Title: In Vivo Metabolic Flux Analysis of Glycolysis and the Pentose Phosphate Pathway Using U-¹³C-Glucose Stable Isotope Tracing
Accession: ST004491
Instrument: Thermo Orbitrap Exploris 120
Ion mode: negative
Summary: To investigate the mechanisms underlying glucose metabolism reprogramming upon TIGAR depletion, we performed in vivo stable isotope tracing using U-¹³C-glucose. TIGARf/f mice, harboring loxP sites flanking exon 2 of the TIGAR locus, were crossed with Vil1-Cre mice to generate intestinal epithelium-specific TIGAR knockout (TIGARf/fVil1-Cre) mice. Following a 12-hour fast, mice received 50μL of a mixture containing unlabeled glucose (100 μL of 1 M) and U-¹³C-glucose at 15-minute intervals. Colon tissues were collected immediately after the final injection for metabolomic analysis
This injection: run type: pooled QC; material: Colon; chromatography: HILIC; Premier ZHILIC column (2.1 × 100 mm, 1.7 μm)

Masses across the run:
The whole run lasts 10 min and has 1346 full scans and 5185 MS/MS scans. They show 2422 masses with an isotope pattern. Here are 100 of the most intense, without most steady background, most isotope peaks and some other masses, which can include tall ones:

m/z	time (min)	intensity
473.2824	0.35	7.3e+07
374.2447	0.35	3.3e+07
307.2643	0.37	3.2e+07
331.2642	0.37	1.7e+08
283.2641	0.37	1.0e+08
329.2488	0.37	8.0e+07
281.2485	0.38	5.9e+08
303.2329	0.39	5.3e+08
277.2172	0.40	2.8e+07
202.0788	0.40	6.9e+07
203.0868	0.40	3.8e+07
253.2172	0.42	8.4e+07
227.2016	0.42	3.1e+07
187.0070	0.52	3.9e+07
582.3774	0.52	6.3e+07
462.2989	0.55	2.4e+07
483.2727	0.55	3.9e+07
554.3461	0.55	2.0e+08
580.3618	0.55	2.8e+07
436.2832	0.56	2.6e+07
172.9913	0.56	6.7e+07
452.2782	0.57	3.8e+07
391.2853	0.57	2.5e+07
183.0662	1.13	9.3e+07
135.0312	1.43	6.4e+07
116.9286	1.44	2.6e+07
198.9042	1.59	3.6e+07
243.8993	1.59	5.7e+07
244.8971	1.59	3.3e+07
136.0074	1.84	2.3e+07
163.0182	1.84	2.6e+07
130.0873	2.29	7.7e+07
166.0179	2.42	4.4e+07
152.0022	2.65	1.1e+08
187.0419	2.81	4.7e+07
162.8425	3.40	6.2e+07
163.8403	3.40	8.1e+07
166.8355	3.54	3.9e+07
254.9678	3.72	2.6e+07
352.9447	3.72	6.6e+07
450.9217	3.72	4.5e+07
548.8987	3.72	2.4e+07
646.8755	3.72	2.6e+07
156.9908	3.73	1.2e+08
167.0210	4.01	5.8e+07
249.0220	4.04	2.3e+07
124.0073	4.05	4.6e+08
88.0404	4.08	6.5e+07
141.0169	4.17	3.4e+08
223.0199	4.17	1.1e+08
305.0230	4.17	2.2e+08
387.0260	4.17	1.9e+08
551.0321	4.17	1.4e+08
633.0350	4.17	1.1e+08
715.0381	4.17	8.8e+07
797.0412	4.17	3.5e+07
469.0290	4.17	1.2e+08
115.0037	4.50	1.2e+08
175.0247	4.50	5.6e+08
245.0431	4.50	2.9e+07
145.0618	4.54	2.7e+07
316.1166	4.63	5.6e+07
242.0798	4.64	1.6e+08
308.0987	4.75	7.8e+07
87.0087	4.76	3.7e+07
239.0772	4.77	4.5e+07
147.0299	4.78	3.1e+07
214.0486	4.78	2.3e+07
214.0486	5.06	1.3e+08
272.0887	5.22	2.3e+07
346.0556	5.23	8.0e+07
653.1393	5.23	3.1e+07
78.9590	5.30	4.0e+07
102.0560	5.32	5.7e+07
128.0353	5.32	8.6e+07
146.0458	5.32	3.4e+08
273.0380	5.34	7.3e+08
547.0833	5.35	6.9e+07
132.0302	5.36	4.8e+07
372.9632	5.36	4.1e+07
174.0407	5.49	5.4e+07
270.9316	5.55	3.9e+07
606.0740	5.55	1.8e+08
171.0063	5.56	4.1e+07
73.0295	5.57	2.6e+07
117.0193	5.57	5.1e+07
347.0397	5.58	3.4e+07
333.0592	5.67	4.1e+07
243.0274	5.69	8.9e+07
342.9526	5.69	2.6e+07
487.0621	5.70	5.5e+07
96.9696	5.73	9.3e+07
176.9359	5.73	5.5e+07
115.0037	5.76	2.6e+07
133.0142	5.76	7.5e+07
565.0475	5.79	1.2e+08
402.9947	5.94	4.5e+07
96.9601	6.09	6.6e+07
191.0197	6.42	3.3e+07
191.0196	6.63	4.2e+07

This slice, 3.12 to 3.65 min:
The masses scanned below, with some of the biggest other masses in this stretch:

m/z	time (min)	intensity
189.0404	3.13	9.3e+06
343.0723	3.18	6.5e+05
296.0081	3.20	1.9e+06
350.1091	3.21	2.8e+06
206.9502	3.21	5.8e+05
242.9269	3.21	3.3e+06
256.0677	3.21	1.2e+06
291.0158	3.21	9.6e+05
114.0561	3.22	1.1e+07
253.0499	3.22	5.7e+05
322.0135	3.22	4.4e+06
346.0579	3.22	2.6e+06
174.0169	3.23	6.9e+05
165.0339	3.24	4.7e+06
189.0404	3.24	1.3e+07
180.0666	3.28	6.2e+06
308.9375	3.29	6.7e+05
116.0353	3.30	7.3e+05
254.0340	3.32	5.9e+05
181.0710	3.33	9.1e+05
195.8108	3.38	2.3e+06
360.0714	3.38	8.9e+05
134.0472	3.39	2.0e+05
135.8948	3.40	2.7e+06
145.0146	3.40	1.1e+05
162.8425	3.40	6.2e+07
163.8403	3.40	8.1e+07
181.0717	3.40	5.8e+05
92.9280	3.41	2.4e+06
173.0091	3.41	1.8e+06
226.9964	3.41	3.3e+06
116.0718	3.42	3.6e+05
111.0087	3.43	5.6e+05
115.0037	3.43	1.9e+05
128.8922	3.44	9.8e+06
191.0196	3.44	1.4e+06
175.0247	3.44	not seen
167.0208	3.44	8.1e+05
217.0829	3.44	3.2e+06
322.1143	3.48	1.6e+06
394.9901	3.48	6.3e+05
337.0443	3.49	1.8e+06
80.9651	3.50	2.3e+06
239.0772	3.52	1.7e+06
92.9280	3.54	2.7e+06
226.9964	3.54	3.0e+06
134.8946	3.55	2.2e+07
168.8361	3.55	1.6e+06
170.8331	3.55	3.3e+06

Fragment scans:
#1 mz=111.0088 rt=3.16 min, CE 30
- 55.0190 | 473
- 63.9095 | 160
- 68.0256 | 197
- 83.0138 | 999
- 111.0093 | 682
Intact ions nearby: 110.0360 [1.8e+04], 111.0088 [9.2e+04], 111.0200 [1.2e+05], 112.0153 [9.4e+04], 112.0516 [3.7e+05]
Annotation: Ion C5H3O3-, likely [M-H]- of C5H4O3; structure open.
Structure candidates for C5H4O3 [M-H]-, most likely first:
- 13% 3-hydroxy-2H-pyran-2-one, O=c1occcc1O
- 6% 2-hydroxyfuran-3-carbaldehyde, O=Cc1ccoc1O
- 6% 5-hydroxyfuran-2-carbaldehyde, O=Cc1ccc(O)o1
- 4% 3-hydroxyfuran-2-carbaldehyde, O=Cc1occc1O
- 4% 5-hydroxycyclopent-3-ene-1,2-dione, O=C1C=CC(O)C1=O (in silico)
- 67% something else
Fragment ions:
- 55.0190: C3H3O-
- 83.0138: C4H3O2-
- 111.0093: precursor

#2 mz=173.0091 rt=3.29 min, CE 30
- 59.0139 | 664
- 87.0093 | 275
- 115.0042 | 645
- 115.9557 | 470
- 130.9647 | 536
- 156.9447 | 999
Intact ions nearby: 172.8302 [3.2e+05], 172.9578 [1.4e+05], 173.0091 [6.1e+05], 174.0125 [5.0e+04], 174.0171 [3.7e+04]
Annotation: Ion C6H5O6-, likely [M-H]- of C6H6O6; structure open. Some main peaks are unassigned, so the spectrum may be mixed.

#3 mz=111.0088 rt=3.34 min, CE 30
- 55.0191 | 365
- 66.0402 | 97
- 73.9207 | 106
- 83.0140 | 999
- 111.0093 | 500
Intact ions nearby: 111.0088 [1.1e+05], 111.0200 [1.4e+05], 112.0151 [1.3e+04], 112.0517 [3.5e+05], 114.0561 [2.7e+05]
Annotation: Ion C5H3O3-, likely [M-H]- of C5H4O3; structure open.
Structure candidates for C5H4O3 [M-H]-, most likely first:
- 18% 3-hydroxy-2H-pyran-2-one, O=c1occcc1O
- 6% 3-Hydroxy-4H-pyran-4-one, O=c1ccocc1O
- 76% something else
Fragment ions:
- 55.0191: C3H3O-
- 83.0140: C4H3O2-
- 111.0093: precursor

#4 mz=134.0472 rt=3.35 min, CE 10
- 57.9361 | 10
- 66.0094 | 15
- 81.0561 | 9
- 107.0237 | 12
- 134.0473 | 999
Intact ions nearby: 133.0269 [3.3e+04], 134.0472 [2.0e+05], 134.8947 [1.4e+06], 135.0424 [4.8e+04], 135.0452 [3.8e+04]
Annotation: The ion is C5H4N5-.

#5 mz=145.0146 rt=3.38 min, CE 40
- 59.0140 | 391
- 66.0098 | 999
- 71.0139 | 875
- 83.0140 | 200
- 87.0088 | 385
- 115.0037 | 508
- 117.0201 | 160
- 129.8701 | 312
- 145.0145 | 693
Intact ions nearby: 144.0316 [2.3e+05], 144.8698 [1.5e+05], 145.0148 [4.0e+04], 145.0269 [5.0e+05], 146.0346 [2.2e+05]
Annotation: The ion is C5H5O5-. The spectrum may be mixed.
Fragment ions:
- 59.0140: C2H3O2-
- 71.0139: C3H3O2-
- 83.0140: C4H3O2-
- 87.0088: C3H3O3-
- 115.0037: C4H3O4-
- 117.0201: C4H5O4-
- 145.0145: precursor

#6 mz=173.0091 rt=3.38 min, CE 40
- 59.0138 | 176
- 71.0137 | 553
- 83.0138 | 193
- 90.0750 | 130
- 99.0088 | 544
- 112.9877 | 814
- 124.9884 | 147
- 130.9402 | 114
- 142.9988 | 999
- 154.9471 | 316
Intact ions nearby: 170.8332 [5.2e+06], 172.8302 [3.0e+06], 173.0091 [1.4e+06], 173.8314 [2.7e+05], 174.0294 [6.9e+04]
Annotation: Tentative: Dehydroascorbic acid (C6H6O6, [M-H]-), O=C1OC(C(O)CO)C(=O)C1=O, or a close isomer.
Fragment ions:
- 59.0138: C2H3O2-
- 71.0137: C3H3O2-
- 83.0138: C4H3O2-
- 99.0088: C4H3O3-
- 112.9877: C4HO4-
- 142.9988: C5H3O5-

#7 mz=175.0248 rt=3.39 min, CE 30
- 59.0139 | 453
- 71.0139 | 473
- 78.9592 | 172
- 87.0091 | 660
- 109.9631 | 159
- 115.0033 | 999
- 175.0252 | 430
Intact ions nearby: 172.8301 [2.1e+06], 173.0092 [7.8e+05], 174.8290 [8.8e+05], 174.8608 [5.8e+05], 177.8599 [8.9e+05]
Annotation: The ion is C6H7O6-. Likely class: Dihydrofurans.
Fragment ions:
- 59.0139: C2H3O2-
- 71.0139: C3H3O2-
- 87.0091: C3H3O3-
- 115.0033: C4H3O4-
- 175.0252: precursor

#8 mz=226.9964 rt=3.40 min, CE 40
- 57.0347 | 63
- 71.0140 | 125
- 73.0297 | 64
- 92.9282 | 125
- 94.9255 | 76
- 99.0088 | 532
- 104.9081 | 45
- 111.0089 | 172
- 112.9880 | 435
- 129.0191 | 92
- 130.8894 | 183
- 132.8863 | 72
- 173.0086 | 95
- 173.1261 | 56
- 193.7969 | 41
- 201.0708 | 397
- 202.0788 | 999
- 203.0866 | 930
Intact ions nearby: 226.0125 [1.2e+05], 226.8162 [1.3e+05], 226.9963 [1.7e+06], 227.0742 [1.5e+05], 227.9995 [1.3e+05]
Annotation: The ion is C6H8ClO7-. This ion alone may not settle the call. Some main peaks are unassigned, so the spectrum may be mixed.

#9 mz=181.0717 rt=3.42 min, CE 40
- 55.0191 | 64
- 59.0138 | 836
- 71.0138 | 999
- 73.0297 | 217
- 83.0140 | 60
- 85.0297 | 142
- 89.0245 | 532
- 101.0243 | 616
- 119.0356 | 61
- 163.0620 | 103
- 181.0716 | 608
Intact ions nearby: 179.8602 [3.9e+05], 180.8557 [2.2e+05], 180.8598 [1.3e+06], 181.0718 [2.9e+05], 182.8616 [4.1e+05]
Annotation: C6H14O6, [M-H]-: Mannitol or an isomer (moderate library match). OCC(O)C(O)C(O)C(O)CO.
Fragment ions:
- 59.0138: C2H3O2-
- 71.0138: C3H3O2-
- 73.0297: C3H5O2-
- 85.0297: C4H5O2-
- 89.0245: C3H5O3-
- 101.0243: C4H5O3-
- 119.0356: C4H7O4-
- 163.0620: C6H11O5-
- 181.0716: precursor

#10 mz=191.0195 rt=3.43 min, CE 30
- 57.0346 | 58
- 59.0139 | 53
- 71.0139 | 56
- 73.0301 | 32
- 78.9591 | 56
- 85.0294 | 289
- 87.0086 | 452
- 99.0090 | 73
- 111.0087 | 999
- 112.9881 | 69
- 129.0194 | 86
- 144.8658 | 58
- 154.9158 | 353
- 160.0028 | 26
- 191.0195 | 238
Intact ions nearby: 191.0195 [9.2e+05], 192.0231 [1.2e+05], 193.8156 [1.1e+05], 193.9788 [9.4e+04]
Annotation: Citric acid, O=C(O)CC(O)(CC(=O)O)C(=O)O; C6H8O7, [M-H]-. No standard was run.
Structure candidates for C6H8O7 [M-H]-, most likely first:
- 91% Citric acid, O=C(O)CC(O)(CC(=O)O)C(=O)O
- 9% something else
Fragment ions:
- 57.0346: C3H5O-
- 59.0139: C2H3O2- acetate or sugar cross-ring ion
- 71.0139: C3H3O2-
- 85.0294: C4H5O2-
- 87.0086: C3H3O3-
- 99.0090: C4H3O3-
- 111.0087: C5H3O3-
- 112.9881: C4HO4-
- 129.0194: C5H5O4-
- 191.0195: precursor

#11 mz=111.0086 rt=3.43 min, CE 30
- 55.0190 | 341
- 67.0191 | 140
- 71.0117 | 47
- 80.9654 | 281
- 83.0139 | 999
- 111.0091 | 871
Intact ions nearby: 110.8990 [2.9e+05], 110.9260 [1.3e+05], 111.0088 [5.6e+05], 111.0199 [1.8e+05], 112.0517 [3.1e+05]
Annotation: Ion C5H3O3-, likely [M-H]- of C5H4O3; structure open.
Fragment ions:
- 55.0190: C3H3O-
- 67.0191: C4H3O-
- 83.0139: C4H3O2-
- 111.0091: precursor

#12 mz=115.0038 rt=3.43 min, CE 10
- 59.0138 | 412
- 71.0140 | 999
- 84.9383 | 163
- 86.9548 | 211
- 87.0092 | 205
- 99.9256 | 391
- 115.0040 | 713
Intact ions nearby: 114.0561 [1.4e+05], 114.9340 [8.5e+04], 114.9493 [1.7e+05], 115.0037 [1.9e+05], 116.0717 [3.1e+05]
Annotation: Ion C4H3O4-, likely [M-H]- of C4H4O4; structure open.
Structure candidates for C4H4O4 [M-H]-, most likely first:
- 15% Fumaric acid, O=C(O)C=CC(=O)O
- 11% 3-hydroxy-4-oxobut-2-enoic acid, O=CC(O)=CC(=O)O
- 74% something else
Fragment ions:
- 59.0138: C2H3O2-
- 71.0140: C3H3O2-
- 87.0092: C3H3O3-
- 115.0040: precursor

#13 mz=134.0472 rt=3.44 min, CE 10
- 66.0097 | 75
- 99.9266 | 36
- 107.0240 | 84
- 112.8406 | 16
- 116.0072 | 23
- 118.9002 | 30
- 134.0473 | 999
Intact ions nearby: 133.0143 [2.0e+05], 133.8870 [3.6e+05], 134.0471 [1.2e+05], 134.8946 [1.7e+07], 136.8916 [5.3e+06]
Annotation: The ion is C5H4N5-.

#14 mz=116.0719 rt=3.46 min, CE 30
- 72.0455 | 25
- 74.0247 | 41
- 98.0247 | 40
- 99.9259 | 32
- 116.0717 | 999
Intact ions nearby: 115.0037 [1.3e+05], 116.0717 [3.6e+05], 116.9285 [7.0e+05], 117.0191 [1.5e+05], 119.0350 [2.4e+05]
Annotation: Ion C5H10NO2-, likely [M-H]- of C5H11NO2; structure open.

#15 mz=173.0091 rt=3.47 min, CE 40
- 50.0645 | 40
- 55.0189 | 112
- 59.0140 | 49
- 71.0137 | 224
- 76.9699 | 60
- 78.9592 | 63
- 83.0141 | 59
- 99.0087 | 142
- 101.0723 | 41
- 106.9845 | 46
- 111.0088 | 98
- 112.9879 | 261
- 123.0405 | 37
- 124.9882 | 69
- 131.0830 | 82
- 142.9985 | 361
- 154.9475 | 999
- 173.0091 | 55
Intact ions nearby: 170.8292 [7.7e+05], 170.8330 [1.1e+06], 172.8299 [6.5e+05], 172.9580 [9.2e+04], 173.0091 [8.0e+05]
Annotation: The ion is C6H5O6-. Likely class: Lactones.
Fragment ions:
- 55.0189: C3H3O-
- 59.0140: C2H3O2-
- 71.0137: C3H3O2-
- 83.0141: C4H3O2-
- 99.0087: C4H3O3-
- 111.0088: C5H3O3-
- 112.9879: C4HO4-
- 142.9985: C5H3O5-
- 173.0091: precursor

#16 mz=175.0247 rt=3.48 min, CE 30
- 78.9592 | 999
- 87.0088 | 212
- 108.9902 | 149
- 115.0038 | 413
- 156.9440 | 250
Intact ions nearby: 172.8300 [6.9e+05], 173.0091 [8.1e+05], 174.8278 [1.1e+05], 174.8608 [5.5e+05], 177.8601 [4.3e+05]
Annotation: The ion is C6H7O6-.

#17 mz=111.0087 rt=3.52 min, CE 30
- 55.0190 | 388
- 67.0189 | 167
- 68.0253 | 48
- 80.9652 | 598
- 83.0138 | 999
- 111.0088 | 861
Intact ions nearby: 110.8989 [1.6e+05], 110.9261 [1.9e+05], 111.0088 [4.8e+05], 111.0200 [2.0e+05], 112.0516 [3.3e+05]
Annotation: Ion C5H3O3-, likely [M-H]- of C5H4O3; structure open.
Fragment ions:
- 55.0190: C3H3O-
- 67.0189: C4H3O-
- 83.0138: C4H3O2-
- 111.0088: precursor

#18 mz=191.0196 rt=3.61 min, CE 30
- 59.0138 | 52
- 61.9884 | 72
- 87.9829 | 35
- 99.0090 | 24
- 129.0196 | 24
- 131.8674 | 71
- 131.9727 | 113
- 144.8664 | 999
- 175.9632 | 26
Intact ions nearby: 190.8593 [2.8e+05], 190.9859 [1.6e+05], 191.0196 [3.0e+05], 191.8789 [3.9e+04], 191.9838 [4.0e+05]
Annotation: The ion is C6H7O7-. This scan alone may not settle the call. Some main peaks are unassigned, so the spectrum may be mixed. The spectrum may be mixed.

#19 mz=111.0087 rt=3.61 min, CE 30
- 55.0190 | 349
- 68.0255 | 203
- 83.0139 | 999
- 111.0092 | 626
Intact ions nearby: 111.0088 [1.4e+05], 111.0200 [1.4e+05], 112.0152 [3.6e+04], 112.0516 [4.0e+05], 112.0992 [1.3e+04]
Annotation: Ion C5H3O3-, likely [M-H]- of C5H4O3; structure open.
Structure candidates for C5H4O3 [M-H]-, most likely first:
- 13% 3-hydroxy-2H-pyran-2-one, O=c1occcc1O
- 6% 2-hydroxyfuran-3-carbaldehyde, O=Cc1ccoc1O
- 6% 5-hydroxyfuran-2-carbaldehyde, O=Cc1ccc(O)o1
- 4% 3-hydroxyfuran-2-carbaldehyde, O=Cc1occc1O
- 4% 5-hydroxycyclopent-3-ene-1,2-dione, O=C1C=CC(O)C1=O (in silico)
- 67% something else
Fragment ions:
- 55.0190: C3H3O-
- 83.0139: C4H3O2-
- 111.0092: precursor

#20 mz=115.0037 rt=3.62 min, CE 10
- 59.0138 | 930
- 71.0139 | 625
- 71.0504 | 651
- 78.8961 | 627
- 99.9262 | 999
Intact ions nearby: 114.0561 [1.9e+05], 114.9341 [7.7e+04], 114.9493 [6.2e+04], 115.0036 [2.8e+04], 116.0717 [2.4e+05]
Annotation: Ion C4H3O4-, likely [M-H]- of C4H4O4; structure open. The spectrum may be mixed.

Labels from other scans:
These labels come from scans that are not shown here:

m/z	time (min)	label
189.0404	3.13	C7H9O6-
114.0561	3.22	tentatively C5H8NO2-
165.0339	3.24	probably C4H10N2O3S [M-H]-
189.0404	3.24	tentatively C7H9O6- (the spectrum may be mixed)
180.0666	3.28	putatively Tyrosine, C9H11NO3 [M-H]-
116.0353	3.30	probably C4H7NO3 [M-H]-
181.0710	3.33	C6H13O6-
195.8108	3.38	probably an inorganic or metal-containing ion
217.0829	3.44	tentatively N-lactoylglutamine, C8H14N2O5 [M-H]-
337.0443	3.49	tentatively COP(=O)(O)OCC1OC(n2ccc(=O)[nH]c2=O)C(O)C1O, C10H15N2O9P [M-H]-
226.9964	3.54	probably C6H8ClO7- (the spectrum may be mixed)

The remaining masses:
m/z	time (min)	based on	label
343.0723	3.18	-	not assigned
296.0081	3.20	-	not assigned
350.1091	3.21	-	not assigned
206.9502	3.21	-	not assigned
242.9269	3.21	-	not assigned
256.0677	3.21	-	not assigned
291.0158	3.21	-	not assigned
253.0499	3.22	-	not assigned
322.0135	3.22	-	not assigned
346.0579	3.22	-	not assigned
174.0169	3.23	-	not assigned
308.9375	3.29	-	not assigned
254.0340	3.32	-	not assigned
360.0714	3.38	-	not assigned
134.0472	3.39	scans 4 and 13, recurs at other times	C5H4N5- (perhaps background, or a peak's tail)
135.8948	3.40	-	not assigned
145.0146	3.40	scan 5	C5H5O5- (the spectrum may be mixed)
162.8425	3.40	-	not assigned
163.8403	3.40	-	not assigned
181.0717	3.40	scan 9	tentatively Mannitol or an isomer, C6H14O6 [M-H]-
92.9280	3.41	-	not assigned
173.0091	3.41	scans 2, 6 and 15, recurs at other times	tentatively Dehydroascorbic acid or an isomer, C6H6O6 [M-H]- (perhaps background, or a peak's tail)
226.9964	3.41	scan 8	probably C6H8ClO7- (the spectrum may be mixed)
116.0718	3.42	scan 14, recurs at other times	probably C5H11NO2 [M-H]- (perhaps background, or a peak's tail)
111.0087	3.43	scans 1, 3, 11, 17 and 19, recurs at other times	probably C5H4O3 [M-H]- (perhaps background, or a peak's tail)
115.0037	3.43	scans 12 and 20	probably C4H4O4 [M-H]-
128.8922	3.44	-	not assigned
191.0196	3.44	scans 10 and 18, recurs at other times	Citric acid, C6H8O7 [M-H]- (perhaps background, or a peak's tail)
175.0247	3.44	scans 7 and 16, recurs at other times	C6H7O6- (not in the survey scan, so doubtful) (perhaps background, or a peak's tail)
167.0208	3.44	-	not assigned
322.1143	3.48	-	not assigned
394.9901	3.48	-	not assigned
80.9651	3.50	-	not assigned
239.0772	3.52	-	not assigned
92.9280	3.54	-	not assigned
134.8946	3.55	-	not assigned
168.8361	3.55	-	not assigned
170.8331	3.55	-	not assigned